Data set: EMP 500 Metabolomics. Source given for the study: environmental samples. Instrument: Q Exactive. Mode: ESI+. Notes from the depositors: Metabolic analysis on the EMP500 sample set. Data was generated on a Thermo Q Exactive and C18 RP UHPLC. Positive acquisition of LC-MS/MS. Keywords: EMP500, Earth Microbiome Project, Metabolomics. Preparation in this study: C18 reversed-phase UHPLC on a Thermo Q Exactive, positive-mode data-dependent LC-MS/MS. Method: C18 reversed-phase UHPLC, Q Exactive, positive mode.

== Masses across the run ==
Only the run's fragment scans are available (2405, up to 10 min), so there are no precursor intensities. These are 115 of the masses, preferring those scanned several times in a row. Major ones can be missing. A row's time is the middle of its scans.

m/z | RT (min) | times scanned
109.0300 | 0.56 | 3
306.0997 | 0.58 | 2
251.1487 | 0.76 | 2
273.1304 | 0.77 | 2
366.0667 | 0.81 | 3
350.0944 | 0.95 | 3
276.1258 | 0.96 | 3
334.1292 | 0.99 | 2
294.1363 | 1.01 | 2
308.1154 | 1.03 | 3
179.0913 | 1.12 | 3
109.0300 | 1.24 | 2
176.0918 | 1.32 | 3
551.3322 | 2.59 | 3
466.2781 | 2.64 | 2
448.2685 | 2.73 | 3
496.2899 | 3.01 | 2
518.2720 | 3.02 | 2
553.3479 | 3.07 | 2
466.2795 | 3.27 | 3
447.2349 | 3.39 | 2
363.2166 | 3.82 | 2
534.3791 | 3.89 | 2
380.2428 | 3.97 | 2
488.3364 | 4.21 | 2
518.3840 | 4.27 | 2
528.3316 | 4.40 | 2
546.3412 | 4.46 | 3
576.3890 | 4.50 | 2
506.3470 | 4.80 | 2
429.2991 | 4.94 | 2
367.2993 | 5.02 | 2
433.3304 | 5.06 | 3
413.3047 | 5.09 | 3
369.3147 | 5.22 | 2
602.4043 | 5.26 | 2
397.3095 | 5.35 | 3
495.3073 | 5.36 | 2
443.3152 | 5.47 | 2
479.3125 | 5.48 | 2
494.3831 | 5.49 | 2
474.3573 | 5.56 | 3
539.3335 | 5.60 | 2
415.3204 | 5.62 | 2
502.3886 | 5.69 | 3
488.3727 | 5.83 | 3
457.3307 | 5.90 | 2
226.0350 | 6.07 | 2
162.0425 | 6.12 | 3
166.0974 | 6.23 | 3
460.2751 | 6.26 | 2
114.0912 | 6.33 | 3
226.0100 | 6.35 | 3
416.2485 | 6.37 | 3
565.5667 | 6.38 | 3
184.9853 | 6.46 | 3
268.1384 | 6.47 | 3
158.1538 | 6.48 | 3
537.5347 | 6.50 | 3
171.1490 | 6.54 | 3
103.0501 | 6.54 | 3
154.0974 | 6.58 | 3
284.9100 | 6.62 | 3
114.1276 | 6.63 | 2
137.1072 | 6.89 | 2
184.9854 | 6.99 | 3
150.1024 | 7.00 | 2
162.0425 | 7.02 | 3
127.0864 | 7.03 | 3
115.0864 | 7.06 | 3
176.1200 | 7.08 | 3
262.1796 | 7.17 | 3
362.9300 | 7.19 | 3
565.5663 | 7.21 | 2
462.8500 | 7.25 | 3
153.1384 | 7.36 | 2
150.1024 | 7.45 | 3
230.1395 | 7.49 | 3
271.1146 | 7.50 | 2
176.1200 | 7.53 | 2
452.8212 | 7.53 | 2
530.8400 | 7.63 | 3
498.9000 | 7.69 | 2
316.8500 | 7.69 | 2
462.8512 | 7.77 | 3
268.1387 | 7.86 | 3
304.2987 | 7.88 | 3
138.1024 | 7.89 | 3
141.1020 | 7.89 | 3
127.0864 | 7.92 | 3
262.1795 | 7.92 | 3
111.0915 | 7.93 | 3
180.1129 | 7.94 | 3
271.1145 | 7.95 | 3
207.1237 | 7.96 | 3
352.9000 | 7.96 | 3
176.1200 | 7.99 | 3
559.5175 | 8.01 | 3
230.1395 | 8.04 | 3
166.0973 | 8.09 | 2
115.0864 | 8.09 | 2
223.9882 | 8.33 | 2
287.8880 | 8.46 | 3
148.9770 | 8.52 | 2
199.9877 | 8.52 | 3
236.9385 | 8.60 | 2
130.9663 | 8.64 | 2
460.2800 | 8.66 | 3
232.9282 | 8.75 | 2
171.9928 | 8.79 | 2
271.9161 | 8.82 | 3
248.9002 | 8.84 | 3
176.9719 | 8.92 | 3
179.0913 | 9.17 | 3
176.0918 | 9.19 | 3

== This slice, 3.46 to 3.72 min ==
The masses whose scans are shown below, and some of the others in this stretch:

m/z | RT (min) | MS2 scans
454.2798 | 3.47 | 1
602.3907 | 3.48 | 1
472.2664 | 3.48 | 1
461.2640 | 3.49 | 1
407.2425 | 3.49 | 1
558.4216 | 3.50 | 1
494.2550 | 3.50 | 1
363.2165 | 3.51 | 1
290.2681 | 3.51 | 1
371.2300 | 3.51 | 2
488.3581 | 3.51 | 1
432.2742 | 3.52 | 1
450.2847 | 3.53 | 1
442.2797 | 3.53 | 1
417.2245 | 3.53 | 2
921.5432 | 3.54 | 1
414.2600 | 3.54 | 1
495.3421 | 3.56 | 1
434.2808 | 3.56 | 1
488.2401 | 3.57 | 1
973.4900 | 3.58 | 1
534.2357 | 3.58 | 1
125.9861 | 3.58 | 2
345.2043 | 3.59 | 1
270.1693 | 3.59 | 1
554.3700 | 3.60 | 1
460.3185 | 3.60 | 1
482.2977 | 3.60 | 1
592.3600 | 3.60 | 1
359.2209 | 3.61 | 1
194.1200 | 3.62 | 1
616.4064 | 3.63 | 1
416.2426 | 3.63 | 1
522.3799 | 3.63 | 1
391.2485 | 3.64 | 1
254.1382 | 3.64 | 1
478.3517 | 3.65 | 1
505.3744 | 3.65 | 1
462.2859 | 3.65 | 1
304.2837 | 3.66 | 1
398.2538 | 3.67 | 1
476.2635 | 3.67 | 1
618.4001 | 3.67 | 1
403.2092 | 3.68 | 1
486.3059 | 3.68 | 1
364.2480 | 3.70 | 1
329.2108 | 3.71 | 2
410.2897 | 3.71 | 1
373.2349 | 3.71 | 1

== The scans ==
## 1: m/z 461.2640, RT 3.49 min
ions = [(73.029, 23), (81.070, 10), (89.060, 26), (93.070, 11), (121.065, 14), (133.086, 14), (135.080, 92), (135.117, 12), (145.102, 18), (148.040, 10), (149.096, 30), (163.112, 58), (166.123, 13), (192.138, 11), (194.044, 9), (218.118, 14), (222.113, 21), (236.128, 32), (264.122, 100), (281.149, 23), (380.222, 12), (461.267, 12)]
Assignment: Best ion formula, uncertain: C25H37N2O6+.
Annotated peaks:
  73.029: C3H5O2+
  81.070: C6H9+
  93.070: C7H9+
  121.065: C8H9O+
  135.080: C9H11O+
  135.117: C10H15+
  145.102: C11H13+
  148.040: C8H6NO2+
  149.096: C10H13O+
  163.112: C11H15O+
  166.123: C10H16NO+
  192.138: C12H18NO+
  194.044: C9H8NO4+
  218.118: C13H16NO2+
  222.113: C12H16NO3+
  236.128: C13H18NO3+
  264.122: C14H18NO4+
  281.149: C14H21N2O4+
  380.222: C24H30NO3+
  461.267: C25H37N2O6+ (precursor)

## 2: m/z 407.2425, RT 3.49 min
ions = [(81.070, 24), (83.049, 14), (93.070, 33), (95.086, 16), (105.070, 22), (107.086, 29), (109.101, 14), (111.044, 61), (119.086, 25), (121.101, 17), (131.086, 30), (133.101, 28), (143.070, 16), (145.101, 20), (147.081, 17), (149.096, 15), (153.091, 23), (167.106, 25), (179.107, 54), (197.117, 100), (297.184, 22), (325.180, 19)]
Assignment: C23H35O6+; most likely C23H34O6 as [M+H]+. No structure assigned.
Annotated peaks:
  81.070: C6H9+
  83.049: C5H7O+
  93.070: C7H9+
  95.086: C7H11+
  105.070: C8H9+
  107.086: C8H11+
  109.101: C8H13+
  111.044: C6H7O2+
  119.086: C9H11+
  121.101: C9H13+
  131.086: C10H11+
  133.101: C10H13+
  143.070: C7H11O3+
  145.101: C11H13+
  147.081: C10H11O+
  149.096: C10H13O+
  153.091: C9H13O2+
  167.106: C10H15O2+
  179.107: C11H15O2+
  197.117: C11H17O3+
  297.184: C20H25O2+
  325.180: C21H25O3+

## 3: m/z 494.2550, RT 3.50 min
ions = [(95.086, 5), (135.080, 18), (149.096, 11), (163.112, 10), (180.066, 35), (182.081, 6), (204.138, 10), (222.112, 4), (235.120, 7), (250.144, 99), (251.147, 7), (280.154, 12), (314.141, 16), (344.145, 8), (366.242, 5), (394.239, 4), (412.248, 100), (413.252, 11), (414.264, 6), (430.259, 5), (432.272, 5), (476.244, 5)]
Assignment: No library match. Candidate ion formulas, none certain: C26H40NO6S+, score 0.43. Low-mass fragments fit 163.112 C11H15O+, 149.096 C10H13O+, 135.080 C9H11O+.

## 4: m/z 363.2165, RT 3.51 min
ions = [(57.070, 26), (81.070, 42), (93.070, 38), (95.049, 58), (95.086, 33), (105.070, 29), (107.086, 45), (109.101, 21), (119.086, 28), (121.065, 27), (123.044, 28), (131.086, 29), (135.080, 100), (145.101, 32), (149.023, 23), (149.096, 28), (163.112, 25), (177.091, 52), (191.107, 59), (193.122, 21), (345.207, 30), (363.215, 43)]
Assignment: C21H31O5+; most likely C21H30O5 as [M+H]+. No structure assigned.
Annotated peaks:
  57.070: C4H9+
  81.070: C6H9+
  93.070: C7H9+
  95.049: C6H7O+
  95.086: C7H11+
  105.070: C8H9+
  107.086: C8H11+
  109.101: C8H13+
  119.086: C9H11+
  121.065: C8H9O+
  123.044: C7H7O2+
  131.086: C10H11+
  135.080: C9H11O+
  145.101: C11H13+
  149.023: C8H5O3+
  149.096: C10H13O+
  163.112: C11H15O+
  177.091: C11H13O2+
  191.107: C12H15O2+
  193.122: C12H17O2+
  345.207: C21H29O4+
  363.215: C21H31O5+ (precursor)

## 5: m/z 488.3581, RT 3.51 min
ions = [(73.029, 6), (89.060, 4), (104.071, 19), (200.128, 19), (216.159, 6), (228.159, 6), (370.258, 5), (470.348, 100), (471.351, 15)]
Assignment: C26H50NO7+; most likely C26H49NO7 as [M+H]+. No structure assigned.
Annotated peaks:
  73.029: C3H5O2+
  104.071: C4H10NO2+
  200.128: C10H18NO3+
  216.159: C11H22NO3+
  228.159: C12H22NO3+
  370.258: C20H36NO5+
  470.348: C26H48NO6+

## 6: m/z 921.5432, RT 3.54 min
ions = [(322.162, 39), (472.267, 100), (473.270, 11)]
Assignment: Best ion formula, uncertain: C46H81O18+. Another ion of the same compound would help confirm this.
Annotated peaks:
  472.267: C24H40O9+•

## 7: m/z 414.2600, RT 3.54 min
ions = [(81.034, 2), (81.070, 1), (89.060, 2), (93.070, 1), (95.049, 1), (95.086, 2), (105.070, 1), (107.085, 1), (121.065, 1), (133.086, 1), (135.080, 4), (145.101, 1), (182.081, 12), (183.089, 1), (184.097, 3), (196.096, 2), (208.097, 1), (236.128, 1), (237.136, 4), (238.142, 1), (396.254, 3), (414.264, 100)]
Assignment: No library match. Candidate ion formulas, none certain: C20H36N3O6+, score 0.22. Low-mass fragments fit 145.101 C11H13+, 135.080 C9H11O+, 133.086 C6H13O3+, 121.065 C8H9O+, 107.085 C8H11+, 105.070 C8H9+, 95.086 C7H11+, 95.049 C6H7O+, 93.070 C7H9+, 89.060 C4H9O2+, 81.070 C6H9+, 81.034 C5H5O+. Commonly read as 89.060 (polyethylene glycol unit), though other structures fit.

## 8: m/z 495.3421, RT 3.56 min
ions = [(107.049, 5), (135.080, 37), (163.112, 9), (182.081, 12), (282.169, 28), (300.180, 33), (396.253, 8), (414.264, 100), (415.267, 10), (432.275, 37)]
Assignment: C27H47N2O6+; most likely C27H43NO6 as [M+NH4]+. No structure assigned.
Annotated peaks:
  107.049: C7H7O+
  135.080: C9H11O+
  163.112: C11H15O+
  182.081: C9H12NO3+
  282.169: C15H24NO4+
  300.180: C15H26NO5+
  396.253: C25H34NO3+
  414.264: C25H36NO4+
  432.275: C25H38NO5+

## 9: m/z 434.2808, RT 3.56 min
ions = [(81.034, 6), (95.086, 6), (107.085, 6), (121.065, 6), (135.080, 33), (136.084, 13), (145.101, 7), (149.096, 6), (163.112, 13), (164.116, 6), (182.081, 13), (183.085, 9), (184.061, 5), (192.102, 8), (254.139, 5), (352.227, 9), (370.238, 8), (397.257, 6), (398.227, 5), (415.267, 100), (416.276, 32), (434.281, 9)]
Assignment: Best ion formula, uncertain: C25H38NO5+. The selected precursor is its M+2 isotope peak.

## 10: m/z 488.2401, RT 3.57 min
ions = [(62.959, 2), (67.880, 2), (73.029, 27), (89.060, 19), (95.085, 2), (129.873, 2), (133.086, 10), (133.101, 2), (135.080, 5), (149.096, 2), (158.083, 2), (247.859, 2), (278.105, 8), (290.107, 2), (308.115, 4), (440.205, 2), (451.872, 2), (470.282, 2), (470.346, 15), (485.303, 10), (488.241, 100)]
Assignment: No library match. Formula: undetermined. Low-mass fragments fit 133.101 C10H13+, 95.085 C7H11+, 89.060 C4H9O2+, 73.029 C3H5O2+. Commonly read as 89.060 (polyethylene glycol unit), though other structures fit.

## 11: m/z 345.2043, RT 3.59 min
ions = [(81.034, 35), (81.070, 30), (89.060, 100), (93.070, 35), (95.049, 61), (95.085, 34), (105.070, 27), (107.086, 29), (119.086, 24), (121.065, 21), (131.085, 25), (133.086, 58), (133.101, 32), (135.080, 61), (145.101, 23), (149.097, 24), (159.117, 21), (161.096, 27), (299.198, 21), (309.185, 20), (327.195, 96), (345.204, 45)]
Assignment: C21H29O4+; most likely C21H28O4 as [M+H]+. No structure assigned.
Candidates for C21H28O4 [M+H]+, with the chance of each:
  CC(=CCCC1C(=O)OC2OC21)CCC=C(C)CCCc1ccoc1 (in silico) (0.10)
  other (0.90)
Annotated peaks:
  81.034: C5H5O+
  81.070: C6H9+
  93.070: C7H9+
  95.049: C6H7O+
  95.085: C7H11+
  105.070: C8H9+
  107.086: C8H11+
  119.086: C9H11+
  121.065: C8H9O+
  131.085: C10H11+
  133.101: C10H13+
  135.080: C9H11O+
  145.101: C11H13+
  149.097: C10H13O+
  159.117: C12H15+
  161.096: C11H13O+
  309.185: C21H25O2+
  327.195: C21H27O3+
  345.204: C21H29O4+ (precursor)

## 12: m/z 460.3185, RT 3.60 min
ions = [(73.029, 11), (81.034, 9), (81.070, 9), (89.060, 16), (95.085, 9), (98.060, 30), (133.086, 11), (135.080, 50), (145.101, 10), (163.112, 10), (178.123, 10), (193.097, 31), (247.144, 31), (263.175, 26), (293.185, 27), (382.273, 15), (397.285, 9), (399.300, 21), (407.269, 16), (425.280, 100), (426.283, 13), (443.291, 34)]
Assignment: Best ion formula, uncertain: C26H42N3O4+.
Annotated peaks:
  73.029: C3H5O2+
  81.034: C5H5O+
  81.070: C6H9+
  95.085: C7H11+
  98.060: C5H8NO+
  135.080: C9H11O+
  145.101: C11H13+
  163.112: C11H15O+
  178.123: C11H16NO+
  193.097: C10H13N2O2+
  247.144: C14H19N2O2+
  263.175: C15H23N2O2+
  293.185: C16H25N2O3+
  382.273: C25H36NO2+
  397.285: C25H37N2O2+
  399.300: C25H39N2O2+
  407.269: C26H35N2O2+
  425.280: C26H37N2O3+
  443.291: C26H39N2O4+

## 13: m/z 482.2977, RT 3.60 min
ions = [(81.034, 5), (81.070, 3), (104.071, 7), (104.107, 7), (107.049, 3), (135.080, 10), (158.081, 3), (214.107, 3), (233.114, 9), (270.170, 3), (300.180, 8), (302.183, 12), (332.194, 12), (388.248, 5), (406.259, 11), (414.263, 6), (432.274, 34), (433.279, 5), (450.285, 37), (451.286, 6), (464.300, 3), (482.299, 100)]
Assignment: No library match. Formula: undetermined. Low-mass fragments fit 158.081 C7H12NO3+, 104.107 C5H14NO+, 104.071 C4H10NO2+, 81.070 C6H9+, 81.034 C5H5O+. Commonly read as 104.107 (choline), though other structures fit.

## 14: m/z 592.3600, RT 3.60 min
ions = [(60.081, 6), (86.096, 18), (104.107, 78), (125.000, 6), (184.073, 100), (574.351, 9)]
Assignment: Best ion formula, uncertain: C29H55NO9P+.
Annotated peaks:
  60.081: C3H10N+
  86.096: C5H12N+
  104.107: C5H14NO+
  125.000: C2H6O4P+
  184.073: C5H15NO4P+
  574.351: C29H53NO8P+

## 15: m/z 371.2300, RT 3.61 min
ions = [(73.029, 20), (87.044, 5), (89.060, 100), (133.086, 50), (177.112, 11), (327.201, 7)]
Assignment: [M+H]+ of C16H34O9; probably Octaethylene glycol, OCCOCCOCCOCCOCCOCCOCCOCCO or a near isomer.
Candidates for C16H34O9 [M+H]+, with the chance of each:
  Octaethylene glycol, OCCOCCOCCOCCOCCOCCOCCOCCO (0.46)
  other (0.54)
Annotated peaks:
  73.029: C3H5O2+
  87.044: C4H7O2+
  89.060: C4H9O2+
  133.086: C6H13O3+
  177.112: C8H17O4+
  327.201: C14H31O8+

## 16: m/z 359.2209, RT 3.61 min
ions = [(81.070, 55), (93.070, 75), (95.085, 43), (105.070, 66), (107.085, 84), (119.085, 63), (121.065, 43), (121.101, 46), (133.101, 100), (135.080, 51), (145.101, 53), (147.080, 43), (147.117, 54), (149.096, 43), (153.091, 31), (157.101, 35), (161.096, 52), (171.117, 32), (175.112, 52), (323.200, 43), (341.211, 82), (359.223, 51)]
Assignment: Composition C22H31O4+; not identified further.
Annotated peaks:
  81.070: C6H9+
  93.070: C7H9+
  95.085: C7H11+
  105.070: C8H9+
  107.085: C8H11+
  119.085: C9H11+
  121.065: C8H9O+
  121.101: C9H13+
  133.101: C10H13+
  135.080: C9H11O+
  145.101: C11H13+
  147.080: C10H11O+
  147.117: C11H15+
  149.096: C10H13O+
  153.091: C9H13O2+
  157.101: C12H13+
  161.096: C11H13O+
  171.117: C13H15+
  175.112: C12H15O+
  323.200: C22H27O2+
  341.211: C22H29O3+
  359.223: C22H31O4+ (precursor)

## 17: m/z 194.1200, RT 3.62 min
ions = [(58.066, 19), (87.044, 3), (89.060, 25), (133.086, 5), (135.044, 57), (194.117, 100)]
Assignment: C11H16NO2+; most likely C11H15NO2 as [M+H]+. No structure assigned.
Candidates for C11H15NO2 [M+H]+, with the chance of each:
  Butyl 4-aminobenzoate, CCCCOC(=O)c1ccc(N)cc1 (0.20)
  pentyl pyridine-4-carboxylate, CCCCCOC(=O)c1ccncc1 (0.04)
  other (0.76)
Annotated peaks:
  58.066: C3H8N+
  87.044: C4H7O2+
  135.044: C8H7O2+
  194.117: C11H16NO2+ (precursor)

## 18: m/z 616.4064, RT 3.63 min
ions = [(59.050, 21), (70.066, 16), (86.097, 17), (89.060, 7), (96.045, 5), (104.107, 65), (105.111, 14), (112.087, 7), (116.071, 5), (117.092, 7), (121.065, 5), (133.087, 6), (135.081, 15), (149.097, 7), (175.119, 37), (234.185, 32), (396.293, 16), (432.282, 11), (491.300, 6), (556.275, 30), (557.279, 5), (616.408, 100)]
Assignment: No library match. Formula: undetermined. Low-mass fragments fit 149.097 C10H13O+, 135.081 C9H11O+, 133.087 C6H13O3+, 121.065 C8H9O+, 116.071 C5H10NO2+, 104.107 C5H14NO+, 96.045 C5H6NO+, 89.060 C4H9O2+, 86.097 C5H12N+, 70.066 C4H8N+, 59.050 C3H7O+. Commonly read as 104.107 (choline), 86.097 (leucine or isoleucine immonium), 70.066 (proline immonium), though other structures fit.

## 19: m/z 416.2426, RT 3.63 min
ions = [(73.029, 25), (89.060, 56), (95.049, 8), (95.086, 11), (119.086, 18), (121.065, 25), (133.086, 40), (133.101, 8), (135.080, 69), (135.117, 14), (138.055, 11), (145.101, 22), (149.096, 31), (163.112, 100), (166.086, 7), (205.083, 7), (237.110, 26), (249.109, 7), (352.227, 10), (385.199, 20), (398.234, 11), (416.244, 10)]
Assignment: C24H34NO5+; most likely C24H33NO5 as [M+H]+. No structure assigned.
Annotated peaks:
  73.029: C3H5O2+
  95.049: C6H7O+
  95.086: C7H11+
  119.086: C9H11+
  121.065: C8H9O+
  133.101: C10H13+
  135.080: C9H11O+
  135.117: C10H15+
  138.055: C7H8NO2+
  145.101: C11H13+
  149.096: C10H13O+
  163.112: C11H15O+
  166.086: C9H12NO2+
  352.227: C23H30NO2+
  385.199: C23H29O5+
  398.234: C24H32NO4+
  416.244: C24H34NO5+ (precursor)

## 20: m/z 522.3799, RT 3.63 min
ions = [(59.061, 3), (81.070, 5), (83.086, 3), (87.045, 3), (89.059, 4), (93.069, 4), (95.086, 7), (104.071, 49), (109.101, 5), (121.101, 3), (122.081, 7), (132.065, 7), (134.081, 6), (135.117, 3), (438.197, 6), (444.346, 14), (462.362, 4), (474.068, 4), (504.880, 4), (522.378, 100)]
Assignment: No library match. Candidate ion formulas, none certain: C30H52NO6+, score 0.24; C27H56NO6S+, score 0.09. Low-mass fragments fit 135.117 C10H15+, 134.081 C5H12NO3+, 132.065 C5H10NO3+, 122.081 C4H12NO3+, 121.101 C9H13+, 109.101 C8H13+, 104.071 C4H10NO2+, 95.086 C7H11+, 93.069 C7H9+, 89.059 C4H9O2+, 87.045 C4H7O2+, 83.086 C6H11+, 81.070 C6H9+, 59.061 C2H7N2+.

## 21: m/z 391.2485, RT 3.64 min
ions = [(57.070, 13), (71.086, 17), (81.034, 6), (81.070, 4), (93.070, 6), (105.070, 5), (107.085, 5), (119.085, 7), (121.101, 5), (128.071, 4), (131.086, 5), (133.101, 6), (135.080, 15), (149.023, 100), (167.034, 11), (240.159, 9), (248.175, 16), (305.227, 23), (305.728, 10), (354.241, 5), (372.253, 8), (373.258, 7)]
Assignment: Best ion formula, uncertain: C23H35O5+.
Annotated peaks:
  57.070: C4H9+
  71.086: C5H11+
  81.034: C5H5O+
  81.070: C6H9+
  93.070: C7H9+
  105.070: C8H9+
  107.085: C8H11+
  119.085: C9H11+
  121.101: C9H13+
  131.086: C10H11+
  133.101: C10H13+
  135.080: C9H11O+
  149.023: C8H5O3+
  167.034: C8H7O4+

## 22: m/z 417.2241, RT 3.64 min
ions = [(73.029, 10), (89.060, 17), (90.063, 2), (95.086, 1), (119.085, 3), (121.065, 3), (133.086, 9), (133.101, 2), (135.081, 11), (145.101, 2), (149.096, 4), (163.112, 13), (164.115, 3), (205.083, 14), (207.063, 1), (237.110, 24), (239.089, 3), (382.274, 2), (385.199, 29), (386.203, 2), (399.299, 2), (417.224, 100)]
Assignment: Best ion formula, uncertain: C22H34NaO6+.
Annotated peaks:
  73.029: C3H5O2+
  95.086: C7H11+
  119.085: C9H11+
  121.065: C8H9O+
  133.101: C10H13+
  135.081: C9H11O+
  145.101: C11H13+
  149.096: C10H13O+
  163.112: C11H15O+
  205.083: C10H14NaO3+
  207.063: C9H12NaO4+
  237.110: C11H18NaO4+
  239.089: C10H16NaO5+
  385.199: C21H30NaO5+
  417.224: C22H34NaO6+ (precursor)

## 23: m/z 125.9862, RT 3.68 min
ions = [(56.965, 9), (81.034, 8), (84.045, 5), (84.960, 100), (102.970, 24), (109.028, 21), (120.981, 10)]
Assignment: Reads as calcium adduct ion (CaC3H4NO2+).

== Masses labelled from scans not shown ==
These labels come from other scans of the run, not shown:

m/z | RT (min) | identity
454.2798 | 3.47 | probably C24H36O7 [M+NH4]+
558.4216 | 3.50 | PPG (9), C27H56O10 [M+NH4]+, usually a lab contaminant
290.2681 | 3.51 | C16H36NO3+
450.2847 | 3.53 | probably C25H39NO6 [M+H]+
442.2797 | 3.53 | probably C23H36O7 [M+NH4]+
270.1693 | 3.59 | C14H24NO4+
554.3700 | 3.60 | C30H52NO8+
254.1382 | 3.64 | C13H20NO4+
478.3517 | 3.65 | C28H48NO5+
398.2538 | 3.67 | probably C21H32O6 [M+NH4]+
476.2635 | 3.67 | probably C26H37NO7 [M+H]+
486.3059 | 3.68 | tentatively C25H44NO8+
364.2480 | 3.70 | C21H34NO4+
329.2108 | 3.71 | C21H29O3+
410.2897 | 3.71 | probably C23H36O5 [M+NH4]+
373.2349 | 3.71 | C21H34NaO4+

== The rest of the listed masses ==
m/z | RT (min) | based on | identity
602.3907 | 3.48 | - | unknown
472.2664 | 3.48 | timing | probably [M+Na]+ of the molecule that gives 450.2847 (C25H39NO6)
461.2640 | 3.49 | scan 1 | tentatively C25H37N2O6+
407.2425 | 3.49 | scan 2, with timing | probably [M+H-H2O]+ of the molecule that gives 442.2797 (C23H36O7)
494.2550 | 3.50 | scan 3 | unknown
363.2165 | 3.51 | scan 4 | probably C21H30O5 [M+H]+
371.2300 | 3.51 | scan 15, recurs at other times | likely Octaethylene glycol or an isomer, C16H34O9 [M+H]+, usually a lab contaminant (perhaps background, or a peak's tail)
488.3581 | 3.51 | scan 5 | probably C26H49NO7 [M+H]+
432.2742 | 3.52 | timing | probably [M+H-H2O]+ of the molecule that gives 450.2847 (C25H39NO6)
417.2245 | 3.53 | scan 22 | tentatively C22H34NaO6+
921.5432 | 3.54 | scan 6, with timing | tentatively C46H81O18+, though it may just be [2M+Na]+ of the molecule that gives 450.2847 (C25H39NO6)
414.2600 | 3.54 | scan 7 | unknown
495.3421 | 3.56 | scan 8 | probably C27H43NO6 [M+NH4]+
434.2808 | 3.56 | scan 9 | perhaps an isotope peak of C25H38NO5+
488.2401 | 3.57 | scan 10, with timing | probably [M+K]+ of the molecule that gives 450.2847 (C25H39NO6)
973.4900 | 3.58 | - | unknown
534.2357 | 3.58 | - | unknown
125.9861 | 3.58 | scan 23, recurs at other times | probably a calcium adduct ion (perhaps background, or a peak's tail)
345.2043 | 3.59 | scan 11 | probably C21H28O4 [M+H]+
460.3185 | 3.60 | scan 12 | tentatively C26H42N3O4+
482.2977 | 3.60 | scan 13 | unknown
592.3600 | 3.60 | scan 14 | tentatively C29H55NO9P+
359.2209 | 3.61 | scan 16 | C22H31O4+
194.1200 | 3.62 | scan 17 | probably C11H15NO2 [M+H]+
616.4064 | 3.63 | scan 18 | unknown
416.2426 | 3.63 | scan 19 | probably C24H33NO5 [M+H]+
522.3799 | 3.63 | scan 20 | unknown
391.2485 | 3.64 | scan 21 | tentatively C23H35O5+
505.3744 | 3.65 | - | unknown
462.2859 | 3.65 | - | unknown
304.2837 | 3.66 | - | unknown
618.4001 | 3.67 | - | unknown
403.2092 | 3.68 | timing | probably [M+Na]+ of the molecule that gives 398.2538 (C21H32O6)

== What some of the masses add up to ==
- At 3.53 min, 4 masses probably come from one molecule, C25H39NO6: 450.2847 [M+H]+, 472.2664 [M+Na]+, 488.2401 [M+K]+ and 432.2742 [M+H-H2O]+.
- At 3.53 min, 2 masses probably come from one molecule, C23H36O7: 442.2797 [M+NH4]+ and 407.2425 [M+H-H2O]+.
- At 3.67 min, 2 masses probably come from one molecule, C21H32O6: 398.2538 [M+NH4]+ and 403.2092 [M+Na]+.